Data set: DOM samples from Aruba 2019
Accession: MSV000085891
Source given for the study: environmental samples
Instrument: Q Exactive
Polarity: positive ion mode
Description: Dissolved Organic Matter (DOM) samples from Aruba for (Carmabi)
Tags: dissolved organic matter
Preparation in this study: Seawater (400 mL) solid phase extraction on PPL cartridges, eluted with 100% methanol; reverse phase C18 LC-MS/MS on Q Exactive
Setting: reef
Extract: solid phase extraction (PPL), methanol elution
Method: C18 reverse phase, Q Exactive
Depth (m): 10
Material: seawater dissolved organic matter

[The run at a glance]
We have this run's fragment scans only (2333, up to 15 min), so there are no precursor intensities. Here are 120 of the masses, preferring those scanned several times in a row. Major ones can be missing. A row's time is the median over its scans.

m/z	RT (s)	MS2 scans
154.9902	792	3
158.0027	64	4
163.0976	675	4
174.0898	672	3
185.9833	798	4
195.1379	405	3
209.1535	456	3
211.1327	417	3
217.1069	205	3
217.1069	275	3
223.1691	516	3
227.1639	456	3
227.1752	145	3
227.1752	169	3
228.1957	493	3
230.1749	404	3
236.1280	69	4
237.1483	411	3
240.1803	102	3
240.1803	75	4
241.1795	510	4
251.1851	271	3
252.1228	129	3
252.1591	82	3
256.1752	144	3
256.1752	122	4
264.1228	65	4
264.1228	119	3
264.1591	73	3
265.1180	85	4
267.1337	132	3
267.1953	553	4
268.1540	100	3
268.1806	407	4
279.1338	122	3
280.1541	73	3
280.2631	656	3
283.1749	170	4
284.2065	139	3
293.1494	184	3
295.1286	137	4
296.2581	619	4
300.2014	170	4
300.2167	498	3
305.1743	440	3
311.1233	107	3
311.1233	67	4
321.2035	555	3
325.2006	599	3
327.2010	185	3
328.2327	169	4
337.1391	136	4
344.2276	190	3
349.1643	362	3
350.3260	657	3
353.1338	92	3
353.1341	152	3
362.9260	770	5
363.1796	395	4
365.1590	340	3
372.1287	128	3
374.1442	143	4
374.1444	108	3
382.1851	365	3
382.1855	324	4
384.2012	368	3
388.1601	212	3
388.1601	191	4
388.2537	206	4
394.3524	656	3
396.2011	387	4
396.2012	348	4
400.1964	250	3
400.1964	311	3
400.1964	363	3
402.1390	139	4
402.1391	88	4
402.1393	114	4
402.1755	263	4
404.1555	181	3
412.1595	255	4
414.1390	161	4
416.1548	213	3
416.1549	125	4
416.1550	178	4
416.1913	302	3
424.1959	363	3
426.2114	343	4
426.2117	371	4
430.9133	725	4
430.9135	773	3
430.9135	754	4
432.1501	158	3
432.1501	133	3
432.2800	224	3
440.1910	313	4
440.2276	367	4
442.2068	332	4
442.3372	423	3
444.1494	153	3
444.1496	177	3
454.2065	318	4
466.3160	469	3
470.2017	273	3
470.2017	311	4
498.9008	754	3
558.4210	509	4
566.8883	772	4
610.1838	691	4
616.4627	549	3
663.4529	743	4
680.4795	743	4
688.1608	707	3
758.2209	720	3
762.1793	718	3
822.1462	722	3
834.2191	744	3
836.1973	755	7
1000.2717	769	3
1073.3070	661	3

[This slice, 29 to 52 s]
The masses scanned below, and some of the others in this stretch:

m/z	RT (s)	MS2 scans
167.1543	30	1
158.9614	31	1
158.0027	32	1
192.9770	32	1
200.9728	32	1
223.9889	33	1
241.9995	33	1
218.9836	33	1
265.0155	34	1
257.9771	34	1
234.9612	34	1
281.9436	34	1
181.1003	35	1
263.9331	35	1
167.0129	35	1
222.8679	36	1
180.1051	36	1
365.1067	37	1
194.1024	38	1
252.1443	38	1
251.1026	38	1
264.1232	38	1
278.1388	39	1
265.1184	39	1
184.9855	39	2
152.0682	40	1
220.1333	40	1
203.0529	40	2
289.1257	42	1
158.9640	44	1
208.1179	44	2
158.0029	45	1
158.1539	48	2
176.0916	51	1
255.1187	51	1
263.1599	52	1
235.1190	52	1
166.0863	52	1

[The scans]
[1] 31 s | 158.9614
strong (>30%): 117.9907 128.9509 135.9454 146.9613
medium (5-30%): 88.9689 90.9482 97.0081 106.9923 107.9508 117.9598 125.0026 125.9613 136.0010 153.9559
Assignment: Likely salt cluster ion. (p = 0.80)

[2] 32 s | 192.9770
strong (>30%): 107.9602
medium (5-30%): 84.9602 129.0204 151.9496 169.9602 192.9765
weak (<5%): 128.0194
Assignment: Likely calcium adduct ion: CaC3H4N3O3Na+. (p = 0.76)

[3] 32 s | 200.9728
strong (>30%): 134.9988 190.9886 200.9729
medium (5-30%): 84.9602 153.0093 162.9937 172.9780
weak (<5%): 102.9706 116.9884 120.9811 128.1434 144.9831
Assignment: Likely calcium adduct ion: CaC8H3NO3+. (p = 0.93)

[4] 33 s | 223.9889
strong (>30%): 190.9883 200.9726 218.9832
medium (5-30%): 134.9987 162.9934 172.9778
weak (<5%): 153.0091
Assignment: Likely metal adduct ion. (p = 0.58)

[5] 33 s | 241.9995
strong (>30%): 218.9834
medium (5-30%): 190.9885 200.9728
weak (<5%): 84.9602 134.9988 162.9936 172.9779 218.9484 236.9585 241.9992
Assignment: Likely inorganic or metal-containing ion. (p = 0.80)

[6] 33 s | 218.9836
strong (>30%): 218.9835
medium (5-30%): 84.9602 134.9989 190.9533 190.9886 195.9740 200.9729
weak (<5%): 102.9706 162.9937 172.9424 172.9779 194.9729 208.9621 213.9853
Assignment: Likely inorganic or metal-containing ion. (p = 0.80)

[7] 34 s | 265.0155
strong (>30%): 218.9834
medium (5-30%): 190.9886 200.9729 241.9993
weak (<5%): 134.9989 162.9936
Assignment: Likely metal adduct ion. (p = 0.66)

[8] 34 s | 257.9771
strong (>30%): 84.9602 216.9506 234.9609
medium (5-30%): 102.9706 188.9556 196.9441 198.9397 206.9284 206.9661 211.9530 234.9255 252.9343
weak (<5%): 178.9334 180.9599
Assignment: Likely inorganic or metal-containing ion. (p = 0.80)

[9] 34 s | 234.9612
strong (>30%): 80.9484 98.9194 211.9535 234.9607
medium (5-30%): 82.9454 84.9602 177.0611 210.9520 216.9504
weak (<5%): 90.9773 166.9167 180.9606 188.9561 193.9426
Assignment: Likely inorganic or metal-containing ion. (p = 0.80)

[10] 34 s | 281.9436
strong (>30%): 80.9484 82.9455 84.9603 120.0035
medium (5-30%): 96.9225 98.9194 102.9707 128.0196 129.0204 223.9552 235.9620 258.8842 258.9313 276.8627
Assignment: Likely inorganic or metal-containing ion. (p = 0.65)

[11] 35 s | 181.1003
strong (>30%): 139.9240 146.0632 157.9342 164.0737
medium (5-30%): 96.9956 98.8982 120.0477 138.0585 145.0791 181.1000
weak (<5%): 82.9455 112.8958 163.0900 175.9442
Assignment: Likely formula C6H16N2O2S ([M+H]+, ion C6H17N2O2S+). A better scan would help confirm this. (p = 0.72).
Fragment ions: 181.1000 = C6H17N2O2S+ (precursor) | 164.0737 = C6H14NO2S+ (NH3 lost) | 146.0632 = C6H12NOS+ (H2O + NH3 lost) | 145.0791 = C6H13N2S+ (2 H2O lost) | 138.0585 = C4H12NO2S+ (C2H5N lost) | 120.0477 = C4H10NOS+ (C2H7NO lost)

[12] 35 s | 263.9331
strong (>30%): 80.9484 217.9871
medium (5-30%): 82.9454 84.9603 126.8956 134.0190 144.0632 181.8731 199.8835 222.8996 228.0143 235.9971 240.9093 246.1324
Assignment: Likely inorganic or metal-containing ion. (p = 0.65)

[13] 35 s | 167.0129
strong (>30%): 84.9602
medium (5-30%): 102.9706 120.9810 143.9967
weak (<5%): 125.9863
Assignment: Likely inorganic or metal-containing ion. (p = 0.80)

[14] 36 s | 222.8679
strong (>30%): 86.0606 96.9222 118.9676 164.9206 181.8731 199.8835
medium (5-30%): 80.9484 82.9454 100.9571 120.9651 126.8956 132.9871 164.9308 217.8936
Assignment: Likely inorganic or metal-containing ion. (p = 0.80)

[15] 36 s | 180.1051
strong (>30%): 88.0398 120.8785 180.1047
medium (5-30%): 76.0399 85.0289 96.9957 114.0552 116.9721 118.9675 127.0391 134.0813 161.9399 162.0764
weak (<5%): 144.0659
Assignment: Fragments with one fitting formula: 76.0399 C2H6NO2+.

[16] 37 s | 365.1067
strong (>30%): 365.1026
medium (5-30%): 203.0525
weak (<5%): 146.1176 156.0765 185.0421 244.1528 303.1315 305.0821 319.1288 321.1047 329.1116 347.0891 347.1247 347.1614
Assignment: Fragments with one fitting formula: 146.1176 C7H16NO2+.

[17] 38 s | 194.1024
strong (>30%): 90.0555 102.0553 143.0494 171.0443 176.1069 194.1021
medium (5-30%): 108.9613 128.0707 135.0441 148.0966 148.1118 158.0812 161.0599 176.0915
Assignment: Tentative composition C7H16NO5+.

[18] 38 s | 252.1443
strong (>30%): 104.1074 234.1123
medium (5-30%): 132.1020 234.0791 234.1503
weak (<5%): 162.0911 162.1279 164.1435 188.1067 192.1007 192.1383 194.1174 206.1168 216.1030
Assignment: Fragments with one fitting formula: 132.1020 C6H14NO2+, 104.1074 C5H14NO+.

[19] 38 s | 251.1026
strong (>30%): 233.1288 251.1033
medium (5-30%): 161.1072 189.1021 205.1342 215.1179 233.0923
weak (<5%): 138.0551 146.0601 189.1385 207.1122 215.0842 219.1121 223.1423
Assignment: Ion formula C12H15N2O4+; adduct and structure open.

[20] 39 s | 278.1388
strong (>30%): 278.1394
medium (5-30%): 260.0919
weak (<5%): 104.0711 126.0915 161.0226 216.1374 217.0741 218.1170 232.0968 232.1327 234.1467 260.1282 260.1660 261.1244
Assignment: Ion formula C15H20NO4+; adduct and structure open.

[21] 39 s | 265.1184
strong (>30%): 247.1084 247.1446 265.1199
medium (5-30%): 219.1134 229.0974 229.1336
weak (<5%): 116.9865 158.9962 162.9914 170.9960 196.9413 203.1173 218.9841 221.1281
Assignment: Ion formula C13H17N2O4+; adduct and structure open. (p = 0.99).
Fragment ions: 265.1199 = C13H17N2O4+ (precursor) | 247.1084 = C13H15N2O3+ (H2O lost) | 229.0974 = C13H13N2O2+ (2 H2O lost) | 221.1281 = C12H17N2O2+ (CO2 lost) | 219.1134 = C12H15N2O2+ (CH2O2 lost) | 203.1173 = C12H15N2O+ (CH2O3 lost)

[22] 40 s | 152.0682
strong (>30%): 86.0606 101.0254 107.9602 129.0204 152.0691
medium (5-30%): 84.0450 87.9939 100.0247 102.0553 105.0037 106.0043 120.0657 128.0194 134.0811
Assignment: Fragments with one fitting formula: 102.0553 C4H8NO2+, 86.0606 C4H8NO+, 84.0450 C4H6NO+.

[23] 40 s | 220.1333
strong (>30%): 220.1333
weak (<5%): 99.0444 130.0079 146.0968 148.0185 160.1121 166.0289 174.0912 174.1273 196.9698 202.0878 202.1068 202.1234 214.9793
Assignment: Likely formula C13H17NO2 ([M+H]+, ion C13H18NO2+).

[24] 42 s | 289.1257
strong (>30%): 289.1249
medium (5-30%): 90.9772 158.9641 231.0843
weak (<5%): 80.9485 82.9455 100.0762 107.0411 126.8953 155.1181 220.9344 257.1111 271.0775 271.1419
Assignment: Fragments with one fitting formula: 155.1181 C8H15N2O+, 100.0762 C5H10NO+.

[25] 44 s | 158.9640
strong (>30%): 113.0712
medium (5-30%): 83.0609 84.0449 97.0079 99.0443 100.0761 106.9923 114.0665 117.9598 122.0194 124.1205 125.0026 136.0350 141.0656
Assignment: Likely salt cluster ion. A better scan would help confirm this. (p = 0.78)

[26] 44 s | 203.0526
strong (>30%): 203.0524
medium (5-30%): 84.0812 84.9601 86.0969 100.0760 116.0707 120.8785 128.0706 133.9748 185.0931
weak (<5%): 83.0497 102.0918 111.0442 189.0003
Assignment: No annotation.

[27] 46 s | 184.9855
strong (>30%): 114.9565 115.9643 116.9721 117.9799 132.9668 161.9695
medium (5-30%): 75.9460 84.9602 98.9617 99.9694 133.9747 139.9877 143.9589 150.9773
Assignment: Likely inorganic or metal-containing ion. (p = 0.80)

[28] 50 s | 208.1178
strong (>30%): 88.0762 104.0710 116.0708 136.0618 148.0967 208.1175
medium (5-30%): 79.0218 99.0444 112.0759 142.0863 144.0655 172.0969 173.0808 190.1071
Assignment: Ion formula C8H18NO5+; adduct and structure open. (p = 0.99).
Fragment ions: 208.1175 = C8H18NO5+ (precursor) | 190.1071 = C8H16NO4+ (H2O lost) | 173.0808 = C8H13O4+ (H2O + NH3 lost) | 172.0969 = C8H14NO3+ (2 H2O lost) | 148.0967 = C6H14NO3+ (C2H4O2 lost) | 144.0655 = C6H10NO3+ | 142.0863 = C7H12NO2+ | 116.0708 = C5H10NO2+ (C3H8O3 lost) | 112.0759 = C6H10NO+ | 104.0710 = C4H10NO2+ | 99.0444 = C5H7O2+ | 88.0762 = C4H10NO+

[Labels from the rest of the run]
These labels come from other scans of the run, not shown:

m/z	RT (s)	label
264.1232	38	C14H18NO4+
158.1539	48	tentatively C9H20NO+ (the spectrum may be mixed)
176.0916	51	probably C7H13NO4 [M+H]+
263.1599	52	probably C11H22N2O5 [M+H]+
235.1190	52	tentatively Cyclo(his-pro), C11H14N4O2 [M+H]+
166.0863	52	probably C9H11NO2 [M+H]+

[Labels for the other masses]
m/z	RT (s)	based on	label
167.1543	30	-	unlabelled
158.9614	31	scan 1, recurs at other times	probably a salt cluster ion (perhaps background, or a peak's tail)
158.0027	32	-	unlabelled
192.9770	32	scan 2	probably a calcium adduct ion
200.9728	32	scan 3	probably a calcium adduct ion
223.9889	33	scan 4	probably a metal adduct ion
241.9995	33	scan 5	probably an inorganic or metal-containing ion
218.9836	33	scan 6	probably an inorganic or metal-containing ion
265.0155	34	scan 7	probably a metal adduct ion
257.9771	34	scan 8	probably an inorganic or metal-containing ion
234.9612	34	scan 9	probably an inorganic or metal-containing ion
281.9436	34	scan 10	probably an inorganic or metal-containing ion
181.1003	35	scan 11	probably C6H16N2O2S [M+H]+
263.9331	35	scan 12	probably an inorganic or metal-containing ion
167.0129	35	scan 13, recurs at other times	probably an inorganic or metal-containing ion (perhaps background, or a peak's tail)
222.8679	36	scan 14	probably an inorganic or metal-containing ion
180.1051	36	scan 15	unlabelled
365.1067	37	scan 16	unlabelled
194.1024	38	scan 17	tentatively C7H16NO5+
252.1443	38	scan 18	unlabelled
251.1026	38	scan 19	probably C12H15N2O4+
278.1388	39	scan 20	probably C15H20NO4+
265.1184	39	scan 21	C13H17N2O4+
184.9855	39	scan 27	probably an inorganic or metal-containing ion
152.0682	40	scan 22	unlabelled
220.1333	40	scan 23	probably C13H17NO2 [M+H]+
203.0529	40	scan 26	unlabelled
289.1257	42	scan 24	unlabelled
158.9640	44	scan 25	probably a salt cluster ion
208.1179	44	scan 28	C8H18NO5+
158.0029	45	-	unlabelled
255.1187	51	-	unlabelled